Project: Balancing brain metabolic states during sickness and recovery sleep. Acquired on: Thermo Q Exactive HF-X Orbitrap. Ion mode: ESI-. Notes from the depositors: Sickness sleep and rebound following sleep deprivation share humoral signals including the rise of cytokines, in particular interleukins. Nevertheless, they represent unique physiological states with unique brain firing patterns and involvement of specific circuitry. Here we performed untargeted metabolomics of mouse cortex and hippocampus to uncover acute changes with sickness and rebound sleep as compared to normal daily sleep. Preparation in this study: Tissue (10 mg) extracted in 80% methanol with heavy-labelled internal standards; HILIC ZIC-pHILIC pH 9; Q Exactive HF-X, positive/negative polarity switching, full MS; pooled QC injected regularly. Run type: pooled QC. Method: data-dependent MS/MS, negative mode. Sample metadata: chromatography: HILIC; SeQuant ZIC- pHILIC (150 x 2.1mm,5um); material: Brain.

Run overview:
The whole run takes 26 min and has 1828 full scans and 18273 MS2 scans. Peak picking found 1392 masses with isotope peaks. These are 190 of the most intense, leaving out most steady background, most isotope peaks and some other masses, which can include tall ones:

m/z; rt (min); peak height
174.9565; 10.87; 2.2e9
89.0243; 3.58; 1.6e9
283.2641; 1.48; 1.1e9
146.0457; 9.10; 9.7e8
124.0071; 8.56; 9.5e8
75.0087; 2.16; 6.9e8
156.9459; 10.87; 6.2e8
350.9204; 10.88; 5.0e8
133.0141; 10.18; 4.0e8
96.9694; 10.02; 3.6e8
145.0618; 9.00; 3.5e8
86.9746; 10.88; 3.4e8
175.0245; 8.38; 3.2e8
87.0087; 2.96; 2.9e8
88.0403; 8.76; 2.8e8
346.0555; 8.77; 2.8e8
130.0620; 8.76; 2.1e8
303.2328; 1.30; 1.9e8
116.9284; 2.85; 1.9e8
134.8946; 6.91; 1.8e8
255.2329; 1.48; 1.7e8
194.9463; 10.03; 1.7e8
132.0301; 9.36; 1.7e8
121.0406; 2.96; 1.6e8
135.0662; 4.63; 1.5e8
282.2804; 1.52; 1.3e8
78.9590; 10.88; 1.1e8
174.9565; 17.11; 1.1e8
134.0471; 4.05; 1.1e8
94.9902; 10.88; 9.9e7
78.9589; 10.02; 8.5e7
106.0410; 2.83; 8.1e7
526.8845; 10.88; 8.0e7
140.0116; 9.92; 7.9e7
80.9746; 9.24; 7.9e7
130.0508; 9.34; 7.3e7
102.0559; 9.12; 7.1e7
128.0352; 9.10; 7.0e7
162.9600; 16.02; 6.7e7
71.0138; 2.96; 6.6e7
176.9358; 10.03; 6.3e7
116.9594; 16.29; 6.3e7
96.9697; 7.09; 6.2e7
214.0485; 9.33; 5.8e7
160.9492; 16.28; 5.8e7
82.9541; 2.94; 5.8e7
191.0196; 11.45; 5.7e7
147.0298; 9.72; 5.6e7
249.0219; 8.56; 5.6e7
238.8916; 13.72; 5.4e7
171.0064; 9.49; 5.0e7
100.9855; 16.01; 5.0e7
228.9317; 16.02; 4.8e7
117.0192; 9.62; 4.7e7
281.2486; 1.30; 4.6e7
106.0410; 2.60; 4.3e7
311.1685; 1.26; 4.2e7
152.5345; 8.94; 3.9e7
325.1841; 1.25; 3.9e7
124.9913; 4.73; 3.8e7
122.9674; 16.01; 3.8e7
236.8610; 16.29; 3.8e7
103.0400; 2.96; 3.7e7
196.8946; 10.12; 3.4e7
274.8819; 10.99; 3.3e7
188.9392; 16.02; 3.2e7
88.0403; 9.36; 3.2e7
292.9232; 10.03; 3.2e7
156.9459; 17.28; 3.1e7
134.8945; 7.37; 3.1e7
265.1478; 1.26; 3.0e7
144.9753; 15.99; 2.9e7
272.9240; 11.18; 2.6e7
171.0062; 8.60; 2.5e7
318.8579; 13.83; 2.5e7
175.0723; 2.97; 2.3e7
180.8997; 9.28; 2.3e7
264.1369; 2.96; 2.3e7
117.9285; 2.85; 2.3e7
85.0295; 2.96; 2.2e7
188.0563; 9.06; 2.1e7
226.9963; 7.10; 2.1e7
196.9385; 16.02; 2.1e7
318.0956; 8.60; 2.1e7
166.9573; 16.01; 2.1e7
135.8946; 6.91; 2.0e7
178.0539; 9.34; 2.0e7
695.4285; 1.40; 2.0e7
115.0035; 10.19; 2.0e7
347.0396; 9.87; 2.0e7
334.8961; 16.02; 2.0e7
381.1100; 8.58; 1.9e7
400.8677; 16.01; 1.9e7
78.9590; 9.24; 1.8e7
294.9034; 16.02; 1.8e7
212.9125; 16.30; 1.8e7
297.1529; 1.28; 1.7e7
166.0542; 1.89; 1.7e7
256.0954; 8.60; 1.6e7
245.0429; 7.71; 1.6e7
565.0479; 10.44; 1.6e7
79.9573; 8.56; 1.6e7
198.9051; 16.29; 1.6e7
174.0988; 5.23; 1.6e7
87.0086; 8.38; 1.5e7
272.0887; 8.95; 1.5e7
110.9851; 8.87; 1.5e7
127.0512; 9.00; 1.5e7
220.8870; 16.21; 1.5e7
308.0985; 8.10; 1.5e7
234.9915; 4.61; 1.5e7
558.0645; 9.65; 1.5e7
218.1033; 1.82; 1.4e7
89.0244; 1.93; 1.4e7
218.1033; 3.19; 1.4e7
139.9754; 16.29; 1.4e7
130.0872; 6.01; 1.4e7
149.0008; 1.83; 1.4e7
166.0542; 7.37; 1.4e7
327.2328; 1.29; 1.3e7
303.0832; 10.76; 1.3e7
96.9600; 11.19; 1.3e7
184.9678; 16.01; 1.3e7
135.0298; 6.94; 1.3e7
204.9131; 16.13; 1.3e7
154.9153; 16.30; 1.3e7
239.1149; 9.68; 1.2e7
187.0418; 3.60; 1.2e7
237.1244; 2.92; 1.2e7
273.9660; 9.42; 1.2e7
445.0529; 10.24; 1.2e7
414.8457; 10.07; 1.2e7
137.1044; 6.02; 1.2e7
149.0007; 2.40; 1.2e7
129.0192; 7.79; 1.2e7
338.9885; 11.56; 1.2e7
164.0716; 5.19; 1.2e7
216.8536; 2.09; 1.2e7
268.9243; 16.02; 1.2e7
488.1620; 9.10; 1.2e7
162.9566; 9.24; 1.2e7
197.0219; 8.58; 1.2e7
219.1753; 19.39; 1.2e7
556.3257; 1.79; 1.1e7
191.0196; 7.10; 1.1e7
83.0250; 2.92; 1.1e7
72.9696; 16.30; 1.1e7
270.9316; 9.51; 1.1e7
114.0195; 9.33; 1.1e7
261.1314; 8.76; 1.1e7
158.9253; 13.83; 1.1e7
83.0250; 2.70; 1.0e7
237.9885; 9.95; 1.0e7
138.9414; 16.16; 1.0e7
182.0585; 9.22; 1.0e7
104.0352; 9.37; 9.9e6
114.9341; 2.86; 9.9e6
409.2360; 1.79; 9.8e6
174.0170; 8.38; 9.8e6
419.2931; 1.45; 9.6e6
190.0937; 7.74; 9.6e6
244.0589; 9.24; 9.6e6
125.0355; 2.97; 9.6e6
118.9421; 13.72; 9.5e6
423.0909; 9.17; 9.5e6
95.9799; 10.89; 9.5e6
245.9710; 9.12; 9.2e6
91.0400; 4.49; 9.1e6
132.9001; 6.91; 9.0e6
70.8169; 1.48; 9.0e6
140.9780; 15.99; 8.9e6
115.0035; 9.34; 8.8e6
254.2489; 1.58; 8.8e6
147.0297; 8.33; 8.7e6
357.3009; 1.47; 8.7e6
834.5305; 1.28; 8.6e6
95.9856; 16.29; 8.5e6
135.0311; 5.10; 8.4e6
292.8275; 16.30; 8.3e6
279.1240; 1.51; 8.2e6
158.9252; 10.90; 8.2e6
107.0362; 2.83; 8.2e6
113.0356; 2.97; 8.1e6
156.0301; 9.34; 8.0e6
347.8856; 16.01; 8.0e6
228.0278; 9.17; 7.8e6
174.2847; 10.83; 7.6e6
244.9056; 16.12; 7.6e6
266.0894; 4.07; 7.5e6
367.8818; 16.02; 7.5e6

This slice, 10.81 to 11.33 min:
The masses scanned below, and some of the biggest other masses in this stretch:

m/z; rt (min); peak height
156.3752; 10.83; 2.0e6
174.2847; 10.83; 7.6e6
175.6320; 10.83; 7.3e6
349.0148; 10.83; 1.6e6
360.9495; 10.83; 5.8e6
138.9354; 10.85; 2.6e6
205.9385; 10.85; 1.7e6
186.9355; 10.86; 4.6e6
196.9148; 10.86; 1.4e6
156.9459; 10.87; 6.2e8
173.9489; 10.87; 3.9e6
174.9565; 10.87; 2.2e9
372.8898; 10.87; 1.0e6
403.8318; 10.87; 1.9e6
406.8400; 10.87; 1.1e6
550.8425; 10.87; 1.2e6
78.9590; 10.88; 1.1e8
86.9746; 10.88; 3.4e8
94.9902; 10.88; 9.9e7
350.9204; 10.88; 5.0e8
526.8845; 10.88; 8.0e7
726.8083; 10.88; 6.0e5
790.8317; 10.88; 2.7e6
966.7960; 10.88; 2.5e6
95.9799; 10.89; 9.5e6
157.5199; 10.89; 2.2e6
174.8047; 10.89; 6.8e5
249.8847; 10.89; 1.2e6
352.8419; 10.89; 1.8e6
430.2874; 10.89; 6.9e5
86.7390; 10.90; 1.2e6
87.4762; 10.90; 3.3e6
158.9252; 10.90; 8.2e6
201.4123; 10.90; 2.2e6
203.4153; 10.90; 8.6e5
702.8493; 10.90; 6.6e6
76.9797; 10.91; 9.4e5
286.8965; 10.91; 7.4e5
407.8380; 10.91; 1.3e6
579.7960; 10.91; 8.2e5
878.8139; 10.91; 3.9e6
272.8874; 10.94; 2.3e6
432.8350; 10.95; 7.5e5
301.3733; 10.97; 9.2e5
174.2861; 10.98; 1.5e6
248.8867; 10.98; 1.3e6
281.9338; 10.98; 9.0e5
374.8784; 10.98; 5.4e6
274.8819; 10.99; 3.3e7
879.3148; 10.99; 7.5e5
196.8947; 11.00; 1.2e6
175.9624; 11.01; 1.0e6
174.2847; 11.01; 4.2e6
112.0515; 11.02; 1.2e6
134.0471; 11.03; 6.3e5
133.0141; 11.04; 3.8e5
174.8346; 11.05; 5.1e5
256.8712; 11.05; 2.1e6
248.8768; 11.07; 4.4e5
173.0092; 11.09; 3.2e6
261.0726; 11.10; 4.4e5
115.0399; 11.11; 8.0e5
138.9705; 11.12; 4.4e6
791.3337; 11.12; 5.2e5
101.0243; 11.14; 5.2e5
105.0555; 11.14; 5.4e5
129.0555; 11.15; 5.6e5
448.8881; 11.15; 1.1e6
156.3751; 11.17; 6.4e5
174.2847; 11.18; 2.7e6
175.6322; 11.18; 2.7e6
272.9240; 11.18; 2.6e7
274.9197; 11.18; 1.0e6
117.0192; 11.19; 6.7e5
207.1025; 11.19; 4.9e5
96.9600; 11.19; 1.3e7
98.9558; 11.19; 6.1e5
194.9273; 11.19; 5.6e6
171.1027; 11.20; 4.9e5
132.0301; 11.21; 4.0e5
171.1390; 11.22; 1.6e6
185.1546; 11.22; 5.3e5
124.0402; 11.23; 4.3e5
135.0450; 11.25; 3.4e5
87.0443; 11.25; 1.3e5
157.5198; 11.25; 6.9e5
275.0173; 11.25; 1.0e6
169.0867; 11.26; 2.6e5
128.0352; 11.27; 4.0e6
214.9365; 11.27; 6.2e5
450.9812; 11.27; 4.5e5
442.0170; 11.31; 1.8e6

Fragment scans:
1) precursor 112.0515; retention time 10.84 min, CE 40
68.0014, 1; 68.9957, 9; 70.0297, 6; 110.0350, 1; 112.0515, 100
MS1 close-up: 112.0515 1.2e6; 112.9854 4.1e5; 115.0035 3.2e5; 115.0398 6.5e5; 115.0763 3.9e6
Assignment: The ion is C4H6N3O-.

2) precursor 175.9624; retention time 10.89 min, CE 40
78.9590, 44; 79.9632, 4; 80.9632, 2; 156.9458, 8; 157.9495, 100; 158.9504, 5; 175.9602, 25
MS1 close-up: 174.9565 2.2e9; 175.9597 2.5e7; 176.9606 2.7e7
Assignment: Likely inorganic or metal-containing ion. (p = 0.80)

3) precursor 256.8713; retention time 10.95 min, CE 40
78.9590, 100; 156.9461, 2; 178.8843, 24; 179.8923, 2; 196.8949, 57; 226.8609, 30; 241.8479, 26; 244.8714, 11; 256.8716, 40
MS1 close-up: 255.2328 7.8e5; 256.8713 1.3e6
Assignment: Likely inorganic or metal-containing ion. (p = 0.80)

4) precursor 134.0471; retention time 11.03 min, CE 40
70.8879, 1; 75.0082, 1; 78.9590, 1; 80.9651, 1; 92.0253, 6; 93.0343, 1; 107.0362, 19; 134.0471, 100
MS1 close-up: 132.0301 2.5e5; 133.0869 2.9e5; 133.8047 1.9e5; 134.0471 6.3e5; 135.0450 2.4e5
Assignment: The ion is C5H4N5-. (p = 1.00).
Fragment ions: 92.0253 C4H2N3- (CH2N2 lost); 107.0362 C4H3N4- (HCN lost); 134.0471 C5H4N5- (precursor)

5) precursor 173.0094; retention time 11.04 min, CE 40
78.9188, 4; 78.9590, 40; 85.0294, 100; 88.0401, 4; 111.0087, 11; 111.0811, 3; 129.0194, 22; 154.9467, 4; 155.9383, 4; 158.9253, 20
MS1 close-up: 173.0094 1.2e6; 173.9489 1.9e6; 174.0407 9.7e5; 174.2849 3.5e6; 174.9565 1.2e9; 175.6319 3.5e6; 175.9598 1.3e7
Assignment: Tentatively Aconitic acid, O=C(O)C=C(CC(=O)O)C(=O)O (C6H6O6, [M-H]-). (p = 0.57).
Possible structures for C6H6O6 [M-H]- (probability): Aconitic acid, O=C(O)C=C(CC(=O)O)C(=O)O (0.57); 3,4-dihydroxyhexa-2,4-dienedioic acid, O=C(O)C=C(O)C(O)=CC(=O)O (0.05); none of these (0.38)
Fragment ions: 85.0294 C4H5O2- (C2O4 lost); 111.0087 C5H3O3- (CH2O3 lost); 129.0194 C5H5O4- (CO2 lost)

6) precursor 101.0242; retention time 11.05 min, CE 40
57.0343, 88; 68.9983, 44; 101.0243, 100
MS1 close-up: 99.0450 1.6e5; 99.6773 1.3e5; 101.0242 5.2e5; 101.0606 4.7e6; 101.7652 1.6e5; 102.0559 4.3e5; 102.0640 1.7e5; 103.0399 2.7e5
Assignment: The ion is C4H5O3-. (p = 1.00).
Fragment ions: 57.0343 C3H5O- (CO2 lost); 68.9983 C3HO2- (CH4O lost); 101.0243 C4H5O3- (precursor)

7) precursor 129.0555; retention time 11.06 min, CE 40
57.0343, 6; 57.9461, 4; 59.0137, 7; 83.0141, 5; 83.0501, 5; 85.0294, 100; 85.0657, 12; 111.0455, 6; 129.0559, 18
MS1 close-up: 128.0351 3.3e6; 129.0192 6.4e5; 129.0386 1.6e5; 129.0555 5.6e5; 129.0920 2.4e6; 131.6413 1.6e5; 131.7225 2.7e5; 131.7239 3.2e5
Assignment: The ion is C6H9O3-. (p = 1.00).
Fragment ions: 57.0343 C3H5O- (C3H4O2 lost); 59.0137 C2H3O2- (C4H6O lost); 83.0141 C4H3O2- (C2H6O lost); 83.0501 C5H7O- (CH2O2 lost); 85.0294 C4H5O2- (C2H4O lost); 85.0657 C5H9O- (CO2 lost); 111.0455 C6H7O2- (H2O lost); 129.0559 C6H9O3- (precursor)

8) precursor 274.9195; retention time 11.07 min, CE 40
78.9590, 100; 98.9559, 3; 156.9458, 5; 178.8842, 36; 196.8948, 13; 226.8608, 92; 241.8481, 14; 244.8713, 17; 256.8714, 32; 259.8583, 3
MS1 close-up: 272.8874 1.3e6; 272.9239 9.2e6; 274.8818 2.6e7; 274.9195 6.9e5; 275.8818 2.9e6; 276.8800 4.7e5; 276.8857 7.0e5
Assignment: Likely inorganic or metal-containing ion. (p = 0.80) The spectrum may be mixed.

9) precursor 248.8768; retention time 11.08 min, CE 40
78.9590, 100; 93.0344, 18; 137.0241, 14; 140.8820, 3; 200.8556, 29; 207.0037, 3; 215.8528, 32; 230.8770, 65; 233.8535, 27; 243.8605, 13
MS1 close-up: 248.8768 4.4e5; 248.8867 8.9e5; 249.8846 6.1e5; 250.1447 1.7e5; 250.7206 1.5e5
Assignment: Likely inorganic or metal-containing ion. (p = 0.80) The spectrum may be mixed.

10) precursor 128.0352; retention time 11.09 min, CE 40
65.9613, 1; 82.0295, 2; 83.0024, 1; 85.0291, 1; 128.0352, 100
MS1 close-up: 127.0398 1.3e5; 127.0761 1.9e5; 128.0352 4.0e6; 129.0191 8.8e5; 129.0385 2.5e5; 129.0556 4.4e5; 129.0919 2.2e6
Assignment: The ion is C5H6NO3-. (p = 1.00).
Fragment ions: 82.0295 C4H4NO- (CH2O2 lost); 85.0291 C4H5O2- (HNCO lost); 128.0352 C5H6NO3- (precursor)

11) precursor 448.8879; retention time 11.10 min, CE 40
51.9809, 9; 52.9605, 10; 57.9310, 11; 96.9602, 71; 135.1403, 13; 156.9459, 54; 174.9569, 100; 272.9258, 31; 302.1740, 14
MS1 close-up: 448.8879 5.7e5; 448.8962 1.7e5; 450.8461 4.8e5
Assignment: Likely inorganic or metal-containing ion. (p = 0.80)

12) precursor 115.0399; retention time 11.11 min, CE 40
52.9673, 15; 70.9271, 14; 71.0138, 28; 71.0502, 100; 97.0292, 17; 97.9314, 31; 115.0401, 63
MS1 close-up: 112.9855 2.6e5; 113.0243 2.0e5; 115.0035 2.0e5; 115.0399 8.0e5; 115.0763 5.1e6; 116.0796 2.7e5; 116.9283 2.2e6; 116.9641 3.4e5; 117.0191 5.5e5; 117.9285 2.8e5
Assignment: Ion C5H7O3-, likely [M-H]- of C5H8O3; structure open. (p = 0.94).
Possible structures for C5H8O3 [M-H]- (probability): 3-hydroxycyclobutane-1-carboxylic acid, O=C(O)C1CC(O)C1 (0.18); 4-hydroxypent-2-enoic acid, CC(O)C=CC(=O)O (0.15); 2-hydroxycyclobutane-1-carboxylic acid, O=C(O)C1CCC1O (0.06); 5-oxopentanoate, O=CCCCC(=O)O (0.04); 4-methyloxetane-2-carboxylic acid, CC1CC(C(=O)O)O1 (0.03); none of these (0.54)
Fragment ions: 71.0138 C3H3O2- (C2H4O lost); 71.0502 C4H7O- (CO2 lost); 97.0292 C5H5O2- (H2O lost); 115.0401 C5H7O3- (precursor)

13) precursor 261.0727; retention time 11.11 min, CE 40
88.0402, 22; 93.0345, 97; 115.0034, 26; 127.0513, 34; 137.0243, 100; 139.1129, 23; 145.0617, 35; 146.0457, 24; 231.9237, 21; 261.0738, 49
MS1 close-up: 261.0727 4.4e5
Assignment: The ion is C9H13N2O7-. (p = 0.99).
Fragment ions: 88.0402 C3H6NO2-; 93.0345 C6H5O-; 115.0034 C4H3O4-; 127.0513 C5H7N2O2-; 137.0243 C7H5O3-; 145.0617 C5H9N2O3-; 146.0457 C5H8NO4-; 261.0738 C9H13N2O7- (precursor)

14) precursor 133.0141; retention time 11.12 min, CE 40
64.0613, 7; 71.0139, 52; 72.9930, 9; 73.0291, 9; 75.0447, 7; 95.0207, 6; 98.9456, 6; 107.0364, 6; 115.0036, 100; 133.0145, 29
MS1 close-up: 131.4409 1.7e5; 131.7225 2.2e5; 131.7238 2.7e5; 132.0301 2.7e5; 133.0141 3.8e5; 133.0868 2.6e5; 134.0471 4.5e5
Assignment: Ion C4H5O5-, likely [M-H]- of C4H6O5; structure open. (p = 0.97).
Possible structures for C4H6O5 [M-H]- (probability): Malic acid, O=C(O)CC(O)C(=O)O (0.44); 2,3-dihydroxy-4-oxobutanoic acid, O=CC(O)C(O)C(=O)O (0.03); none of these (0.53)
Fragment ions: 71.0139 C3H3O2- (CH2O3 lost); 72.9930 C2HO3- (C2H4O2 lost); 115.0036 C4H3O4- (H2O lost); 133.0145 C4H5O5- (precursor)

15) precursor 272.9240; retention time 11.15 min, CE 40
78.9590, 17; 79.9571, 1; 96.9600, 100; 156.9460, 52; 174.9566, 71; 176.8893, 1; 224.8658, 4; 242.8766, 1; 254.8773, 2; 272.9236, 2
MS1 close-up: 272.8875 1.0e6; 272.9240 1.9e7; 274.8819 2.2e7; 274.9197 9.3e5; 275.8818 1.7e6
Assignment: Likely inorganic or metal-containing ion. (p = 0.80)

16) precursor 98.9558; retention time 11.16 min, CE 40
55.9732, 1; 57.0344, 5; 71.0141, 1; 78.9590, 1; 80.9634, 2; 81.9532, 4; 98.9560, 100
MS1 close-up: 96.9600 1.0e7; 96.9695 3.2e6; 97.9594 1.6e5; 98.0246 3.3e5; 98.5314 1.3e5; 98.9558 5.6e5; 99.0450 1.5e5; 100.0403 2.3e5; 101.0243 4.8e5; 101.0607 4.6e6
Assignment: Likely inorganic or metal-containing ion. (p = 0.80)

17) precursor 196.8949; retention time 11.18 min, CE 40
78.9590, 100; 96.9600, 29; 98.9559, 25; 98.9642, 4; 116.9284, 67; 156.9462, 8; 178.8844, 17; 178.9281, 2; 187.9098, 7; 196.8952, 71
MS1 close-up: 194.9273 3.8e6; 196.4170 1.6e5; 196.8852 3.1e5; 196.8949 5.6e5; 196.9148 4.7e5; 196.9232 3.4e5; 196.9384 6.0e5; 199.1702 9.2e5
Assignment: Likely inorganic or metal-containing ion. (p = 0.80) The spectrum may be mixed.

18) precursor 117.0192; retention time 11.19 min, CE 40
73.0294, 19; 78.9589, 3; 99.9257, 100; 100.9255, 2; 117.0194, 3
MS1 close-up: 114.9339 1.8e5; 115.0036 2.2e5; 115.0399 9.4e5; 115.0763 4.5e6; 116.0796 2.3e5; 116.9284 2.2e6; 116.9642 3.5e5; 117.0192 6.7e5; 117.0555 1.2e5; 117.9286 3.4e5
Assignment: Ion C4H5O4-, likely [M-H]- of C4H6O4; structure open. The spectrum may be mixed.

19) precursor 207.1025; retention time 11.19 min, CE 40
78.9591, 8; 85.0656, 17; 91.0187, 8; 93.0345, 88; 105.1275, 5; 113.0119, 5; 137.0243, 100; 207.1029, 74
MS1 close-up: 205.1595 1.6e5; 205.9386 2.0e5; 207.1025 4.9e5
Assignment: Ion C12H15O3-, likely [M-H]- of C12H16O3; structure open. (p = 1.00). Likely class: Benzene and substituted derivatives.
Possible structures for C12H16O3 [M-H]- (probability): Isoamyl salicylate, CC(C)CCOC(=O)c1ccccc1O (0.32); Amyl salicylate, CCCCCOC(=O)c1ccccc1O (0.21); 2-methylbutyl 2-hydroxybenzoate, CCC(C)COC(=O)c1ccccc1O (0.04); none of these (0.43)
Fragment ions: 85.0656 C5H9O-; 93.0345 C6H5O-; 137.0243 C7H5O3- (C5H10 lost); 207.1029 C12H15O3- (precursor)

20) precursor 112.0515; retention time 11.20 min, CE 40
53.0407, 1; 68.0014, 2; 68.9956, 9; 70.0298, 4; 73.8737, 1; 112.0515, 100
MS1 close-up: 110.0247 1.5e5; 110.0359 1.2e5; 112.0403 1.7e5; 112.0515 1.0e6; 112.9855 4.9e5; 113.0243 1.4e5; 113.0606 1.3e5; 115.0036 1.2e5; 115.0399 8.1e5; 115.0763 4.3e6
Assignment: The ion is C4H6N3O-.

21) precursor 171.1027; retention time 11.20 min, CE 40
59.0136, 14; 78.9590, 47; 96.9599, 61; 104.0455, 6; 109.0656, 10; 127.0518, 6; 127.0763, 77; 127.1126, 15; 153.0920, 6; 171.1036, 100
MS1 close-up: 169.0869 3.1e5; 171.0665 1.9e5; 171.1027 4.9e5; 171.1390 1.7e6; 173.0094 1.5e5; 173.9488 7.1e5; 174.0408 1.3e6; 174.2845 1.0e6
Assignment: The ion is C9H15O3-. (p = 0.99).
Fragment ions: 59.0136 C2H3O2-; 109.0656 C7H9O- (C2H6O2 lost); 127.0763 C7H11O2- (C2H4O lost); 127.1126 C8H15O- (CO2 lost); 153.0920 C9H13O2- (H2O lost); 171.1036 C9H15O3- (precursor)

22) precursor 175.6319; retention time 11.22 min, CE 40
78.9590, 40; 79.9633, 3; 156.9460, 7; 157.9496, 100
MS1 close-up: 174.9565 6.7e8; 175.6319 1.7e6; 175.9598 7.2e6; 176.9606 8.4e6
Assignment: Likely inorganic or metal-containing ion. (p = 0.80) The spectrum may be mixed.

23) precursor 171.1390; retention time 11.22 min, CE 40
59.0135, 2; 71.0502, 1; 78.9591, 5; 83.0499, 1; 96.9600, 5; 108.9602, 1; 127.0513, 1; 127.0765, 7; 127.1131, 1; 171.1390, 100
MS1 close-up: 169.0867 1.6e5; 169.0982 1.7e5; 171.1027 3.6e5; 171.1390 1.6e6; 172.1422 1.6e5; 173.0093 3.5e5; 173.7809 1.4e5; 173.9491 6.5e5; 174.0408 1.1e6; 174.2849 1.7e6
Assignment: Ion C10H19O2-, likely [M-H]- of C10H20O2; structure open. (p = 0.98).
Fragment ions: 59.0135 C2H3O2-; 71.0502 C4H7O-; 83.0499 C5H7O- (C5H12O lost); 127.0765 C7H11O2- (C3H8 lost); 127.1131 C8H15O- (C2H4O lost); 171.1390 C10H19O2- (precursor)

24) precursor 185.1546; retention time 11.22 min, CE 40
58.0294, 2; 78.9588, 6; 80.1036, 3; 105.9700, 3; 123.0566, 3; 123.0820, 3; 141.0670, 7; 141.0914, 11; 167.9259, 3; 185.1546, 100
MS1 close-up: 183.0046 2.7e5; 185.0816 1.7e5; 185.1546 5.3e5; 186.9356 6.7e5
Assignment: Ion C11H21O2-, likely [M-H]- of C11H22O2; structure open.

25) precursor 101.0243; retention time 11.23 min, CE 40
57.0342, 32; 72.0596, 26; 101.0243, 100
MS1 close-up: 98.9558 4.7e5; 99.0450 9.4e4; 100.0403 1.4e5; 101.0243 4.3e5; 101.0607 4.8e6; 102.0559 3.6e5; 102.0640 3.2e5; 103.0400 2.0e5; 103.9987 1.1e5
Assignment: The ion is C4H5O3-. A better scan would help confirm this. (p = 0.98) The spectrum may be mixed.
Fragment ions: 57.0342 C3H5O- (CO2 lost); 101.0243 C4H5O3- (precursor)

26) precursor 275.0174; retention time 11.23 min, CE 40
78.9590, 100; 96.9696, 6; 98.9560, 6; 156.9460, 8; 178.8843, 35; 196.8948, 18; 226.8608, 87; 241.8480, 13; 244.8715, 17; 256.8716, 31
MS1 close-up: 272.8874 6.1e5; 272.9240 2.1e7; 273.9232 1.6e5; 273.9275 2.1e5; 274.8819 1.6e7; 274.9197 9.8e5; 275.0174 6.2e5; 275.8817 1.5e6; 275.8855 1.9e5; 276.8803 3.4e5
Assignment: Ion C6H12O10P-, likely [M-H]- of C6H13O10P; structure open. Much of the strong signal is not assigned to this ion. The spectrum may be mixed.

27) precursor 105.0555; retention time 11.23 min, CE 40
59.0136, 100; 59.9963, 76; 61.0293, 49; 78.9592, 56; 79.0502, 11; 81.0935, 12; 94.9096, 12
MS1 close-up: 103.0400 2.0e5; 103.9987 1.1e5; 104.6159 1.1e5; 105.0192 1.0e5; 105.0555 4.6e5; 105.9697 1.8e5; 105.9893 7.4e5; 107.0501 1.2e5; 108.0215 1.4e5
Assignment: [M-H]- of C4H10O3; a weak lead is Diethylene glycol, OCCOCCO or something close to it.

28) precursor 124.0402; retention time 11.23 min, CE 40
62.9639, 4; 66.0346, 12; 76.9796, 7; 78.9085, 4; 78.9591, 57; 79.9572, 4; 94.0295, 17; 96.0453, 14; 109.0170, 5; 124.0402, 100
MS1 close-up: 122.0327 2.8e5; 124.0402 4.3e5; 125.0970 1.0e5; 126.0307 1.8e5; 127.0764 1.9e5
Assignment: The ion is C6H6NO2-.

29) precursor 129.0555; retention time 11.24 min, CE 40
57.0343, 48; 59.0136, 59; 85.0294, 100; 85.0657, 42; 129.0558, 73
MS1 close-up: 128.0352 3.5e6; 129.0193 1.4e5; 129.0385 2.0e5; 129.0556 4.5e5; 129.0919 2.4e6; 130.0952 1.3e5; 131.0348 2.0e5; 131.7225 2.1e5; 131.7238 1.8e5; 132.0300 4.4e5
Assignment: The ion is C6H9O3-. (p = 1.00).
Fragment ions: 57.0343 C3H5O- (C3H4O2 lost); 59.0136 C2H3O2- (C4H6O lost); 85.0294 C4H5O2- (C2H4O lost); 85.0657 C5H9O- (CO2 lost); 129.0558 C6H9O3- (precursor)

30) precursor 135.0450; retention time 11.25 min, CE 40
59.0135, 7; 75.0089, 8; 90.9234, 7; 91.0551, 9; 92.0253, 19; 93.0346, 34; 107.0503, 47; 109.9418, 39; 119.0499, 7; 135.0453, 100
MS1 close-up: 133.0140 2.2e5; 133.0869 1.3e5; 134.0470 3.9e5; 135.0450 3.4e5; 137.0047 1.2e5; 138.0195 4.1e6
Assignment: Ion C8H7O2-, likely [M-H]- of C8H8O2; structure open. (p = 0.98). Likely class: Benzene and substituted derivatives.
Possible structures for C8H8O2 [M-H]- (probability): Phenylacetic acid, O=C(O)Cc1ccccc1 (0.14); 2-Hydroxyacetophenone, O=C(CO)c1ccccc1 (0.14); 2'-Hydroxyacetophenone, CC(=O)c1ccccc1O (0.06); 3-Hydroxyacetophenone, CC(=O)c1cccc(O)c1 (0.04); Methyl benzoate, COC(=O)c1ccccc1 (0.03); none of these (0.59)
Fragment ions: 59.0135 C2H3O2- (C6H4 lost); 91.0551 C7H7- (CO2 lost); 93.0346 C6H5O- (C2H2O lost); 107.0503 C7H7O- (CO lost); 135.0453 C8H7O2- (precursor)

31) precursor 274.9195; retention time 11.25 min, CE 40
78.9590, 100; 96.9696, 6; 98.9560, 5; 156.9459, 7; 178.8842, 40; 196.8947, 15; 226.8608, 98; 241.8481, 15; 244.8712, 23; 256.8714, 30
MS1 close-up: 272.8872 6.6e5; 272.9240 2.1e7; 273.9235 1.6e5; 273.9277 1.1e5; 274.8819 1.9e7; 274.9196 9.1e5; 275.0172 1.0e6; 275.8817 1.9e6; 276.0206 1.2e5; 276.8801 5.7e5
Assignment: Likely inorganic or metal-containing ion. (p = 0.80) The spectrum may be mixed.

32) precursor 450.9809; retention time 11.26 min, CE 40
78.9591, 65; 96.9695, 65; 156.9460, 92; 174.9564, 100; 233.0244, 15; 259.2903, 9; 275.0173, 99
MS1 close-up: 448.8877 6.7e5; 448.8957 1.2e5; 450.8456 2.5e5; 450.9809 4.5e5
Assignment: Likely inorganic or metal-containing ion. (p = 0.80)

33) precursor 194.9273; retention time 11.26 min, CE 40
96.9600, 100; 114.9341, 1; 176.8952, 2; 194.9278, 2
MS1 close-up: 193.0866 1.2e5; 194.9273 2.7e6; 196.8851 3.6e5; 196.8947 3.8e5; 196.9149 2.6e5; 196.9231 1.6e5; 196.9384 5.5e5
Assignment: Likely inorganic or metal-containing ion. (p = 0.80)

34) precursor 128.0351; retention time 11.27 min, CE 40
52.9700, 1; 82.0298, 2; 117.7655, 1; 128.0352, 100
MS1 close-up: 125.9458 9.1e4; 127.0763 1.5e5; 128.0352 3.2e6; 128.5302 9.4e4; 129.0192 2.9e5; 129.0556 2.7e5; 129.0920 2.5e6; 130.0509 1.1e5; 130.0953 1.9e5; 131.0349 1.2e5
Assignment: The ion is C5H6NO3-. A better scan would help confirm this.

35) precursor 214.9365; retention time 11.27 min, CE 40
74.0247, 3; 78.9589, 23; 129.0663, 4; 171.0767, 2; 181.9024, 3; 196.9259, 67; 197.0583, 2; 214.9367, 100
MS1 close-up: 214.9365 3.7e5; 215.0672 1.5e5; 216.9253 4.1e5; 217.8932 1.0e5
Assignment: Likely inorganic or metal-containing ion. (p = 0.80)

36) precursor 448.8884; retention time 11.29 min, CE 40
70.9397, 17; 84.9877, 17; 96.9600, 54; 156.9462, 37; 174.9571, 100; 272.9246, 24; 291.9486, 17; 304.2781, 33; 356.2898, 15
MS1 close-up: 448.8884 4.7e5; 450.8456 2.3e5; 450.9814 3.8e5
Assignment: Likely inorganic or metal-containing ion. (p = 0.80)

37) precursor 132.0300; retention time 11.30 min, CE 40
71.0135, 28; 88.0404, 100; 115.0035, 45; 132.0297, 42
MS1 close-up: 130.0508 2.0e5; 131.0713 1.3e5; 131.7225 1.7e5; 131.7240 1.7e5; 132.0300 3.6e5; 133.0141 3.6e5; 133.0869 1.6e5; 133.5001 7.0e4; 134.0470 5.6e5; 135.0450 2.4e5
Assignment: The ion is C4H6NO4-. (p = 1.00). Likely class: Carboxylic acids and derivatives.
Fragment ions: 71.0135 C3H3O2- (CH3NO2 lost); 88.0404 C3H6NO2- (CO2 lost); 115.0035 C4H3O4- (NH3 lost); 132.0297 C4H6NO4- (precursor)

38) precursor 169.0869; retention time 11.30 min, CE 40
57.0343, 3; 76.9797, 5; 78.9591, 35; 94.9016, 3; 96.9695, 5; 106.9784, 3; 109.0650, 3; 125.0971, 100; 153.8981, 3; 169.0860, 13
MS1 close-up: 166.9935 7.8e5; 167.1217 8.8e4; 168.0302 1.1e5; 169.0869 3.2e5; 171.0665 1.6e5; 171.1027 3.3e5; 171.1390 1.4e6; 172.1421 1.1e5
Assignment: Mass differences fit CO2 to 125.0971. No confident formula. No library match.

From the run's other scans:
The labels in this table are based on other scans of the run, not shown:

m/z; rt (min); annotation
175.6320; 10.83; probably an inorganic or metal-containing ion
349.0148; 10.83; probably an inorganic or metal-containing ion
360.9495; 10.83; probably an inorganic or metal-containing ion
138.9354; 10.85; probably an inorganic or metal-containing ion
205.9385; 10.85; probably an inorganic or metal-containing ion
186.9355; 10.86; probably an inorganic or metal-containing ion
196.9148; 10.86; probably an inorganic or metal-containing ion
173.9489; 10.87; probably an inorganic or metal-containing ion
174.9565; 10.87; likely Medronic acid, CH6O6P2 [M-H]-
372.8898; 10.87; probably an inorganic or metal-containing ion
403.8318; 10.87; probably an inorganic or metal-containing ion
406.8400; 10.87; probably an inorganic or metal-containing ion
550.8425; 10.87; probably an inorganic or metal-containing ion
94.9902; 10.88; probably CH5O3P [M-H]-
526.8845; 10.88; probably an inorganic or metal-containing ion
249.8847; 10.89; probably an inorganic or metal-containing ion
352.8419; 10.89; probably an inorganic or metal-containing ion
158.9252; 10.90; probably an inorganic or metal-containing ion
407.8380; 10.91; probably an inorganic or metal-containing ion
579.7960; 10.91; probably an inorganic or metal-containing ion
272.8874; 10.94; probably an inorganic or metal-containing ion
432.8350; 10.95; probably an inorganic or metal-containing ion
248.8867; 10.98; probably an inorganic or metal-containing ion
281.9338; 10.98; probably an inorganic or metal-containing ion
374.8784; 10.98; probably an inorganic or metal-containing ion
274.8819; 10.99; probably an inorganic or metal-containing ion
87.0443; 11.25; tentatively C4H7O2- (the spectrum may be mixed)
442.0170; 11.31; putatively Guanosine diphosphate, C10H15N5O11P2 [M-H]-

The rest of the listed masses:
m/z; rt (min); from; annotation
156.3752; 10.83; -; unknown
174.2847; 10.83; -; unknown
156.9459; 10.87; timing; probably [M-H-H2O]- of the molecule that gives 174.9565 (likely Medronic acid)
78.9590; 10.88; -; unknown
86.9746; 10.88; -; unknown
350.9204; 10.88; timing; probably [2M-H]- of the molecule that gives 174.9565 (likely Medronic acid)
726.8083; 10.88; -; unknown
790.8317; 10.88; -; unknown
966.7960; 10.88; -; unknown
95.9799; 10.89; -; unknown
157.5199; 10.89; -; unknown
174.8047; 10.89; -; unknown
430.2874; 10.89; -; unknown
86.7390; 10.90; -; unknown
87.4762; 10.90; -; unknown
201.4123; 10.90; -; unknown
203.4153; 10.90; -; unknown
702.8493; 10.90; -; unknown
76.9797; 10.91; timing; probably [M-H-H2O]- of the molecule that gives 94.9902 (CH5O3P)
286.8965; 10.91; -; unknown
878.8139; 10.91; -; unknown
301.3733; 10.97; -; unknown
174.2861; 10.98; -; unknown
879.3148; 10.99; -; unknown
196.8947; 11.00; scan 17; probably an inorganic or metal-containing ion
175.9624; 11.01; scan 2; probably an inorganic or metal-containing ion
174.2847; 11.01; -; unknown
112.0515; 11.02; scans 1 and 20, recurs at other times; probably C4H6N3O- (perhaps background, or a peak's tail)
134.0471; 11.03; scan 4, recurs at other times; C5H4N5- (perhaps background, or a peak's tail)
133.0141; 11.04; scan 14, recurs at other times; probably C4H6O5 [M-H]- (perhaps background, or a peak's tail)
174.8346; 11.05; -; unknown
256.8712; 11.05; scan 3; probably an inorganic or metal-containing ion
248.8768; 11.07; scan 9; probably an inorganic or metal-containing ion
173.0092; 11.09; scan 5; tentatively Aconitic acid, C6H6O6 [M-H]-
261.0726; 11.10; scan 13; C9H13N2O7-
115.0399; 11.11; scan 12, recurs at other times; probably C5H8O3 [M-H]- (perhaps background, or a peak's tail)
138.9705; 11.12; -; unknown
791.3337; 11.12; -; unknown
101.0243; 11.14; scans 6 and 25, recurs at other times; C4H5O3- (perhaps background, or a peak's tail)
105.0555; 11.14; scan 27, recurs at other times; tentatively Diethylene glycol or an isomer, C4H10O3 [M-H]-, usually a lab contaminant (perhaps background, or a peak's tail)
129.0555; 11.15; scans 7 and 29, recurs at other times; C6H9O3- (perhaps background, or a peak's tail)
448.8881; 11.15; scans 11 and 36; probably an inorganic or metal-containing ion
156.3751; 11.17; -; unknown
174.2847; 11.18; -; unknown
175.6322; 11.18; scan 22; probably an inorganic or metal-containing ion
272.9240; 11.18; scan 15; probably an inorganic or metal-containing ion
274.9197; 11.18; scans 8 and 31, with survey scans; probably an isotope peak of 272.9240
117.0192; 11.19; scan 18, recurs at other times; probably C4H6O4 [M-H]- (the spectrum may be mixed) (perhaps background, or a peak's tail)
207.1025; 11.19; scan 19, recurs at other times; probably C12H16O3 [M-H]- (perhaps background, or a peak's tail)
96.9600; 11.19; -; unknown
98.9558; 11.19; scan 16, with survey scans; probably an isotope peak of 96.9600
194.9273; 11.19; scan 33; probably an inorganic or metal-containing ion
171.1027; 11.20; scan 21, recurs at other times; C9H15O3- (perhaps background, or a peak's tail)
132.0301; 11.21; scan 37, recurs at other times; C4H6NO4- (perhaps background, or a peak's tail)
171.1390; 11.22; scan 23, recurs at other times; probably C10H20O2 [M-H]- (perhaps background, or a peak's tail)
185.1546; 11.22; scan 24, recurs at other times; probably C11H22O2 [M-H]- (perhaps background, or a peak's tail)
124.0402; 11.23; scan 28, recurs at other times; probably C6H6NO2- (perhaps background, or a peak's tail)
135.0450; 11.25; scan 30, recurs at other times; probably C8H8O2 [M-H]- (perhaps background, or a peak's tail)
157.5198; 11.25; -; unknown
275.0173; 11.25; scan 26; probably C6H13O10P [M-H]- (the spectrum may be mixed)
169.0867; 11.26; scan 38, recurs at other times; unknown (perhaps background, or a peak's tail)
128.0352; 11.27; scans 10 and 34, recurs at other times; C5H6NO3- (perhaps background, or a peak's tail)
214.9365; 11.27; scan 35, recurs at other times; probably an inorganic or metal-containing ion (perhaps background, or a peak's tail)
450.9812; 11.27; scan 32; probably an inorganic or metal-containing ion

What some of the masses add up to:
- At 10.87 min, 3 masses probably come from one molecule, likely Medronic acid (CH6O6P2): 174.9565 [M-H]-, 156.9459 [M-H-H2O]- and 350.9204 [2M-H]-.
- At 10.88 min, 2 masses probably come from one molecule, CH5O3P: 94.9902 [M-H]- and 76.9797 [M-H-H2O]-.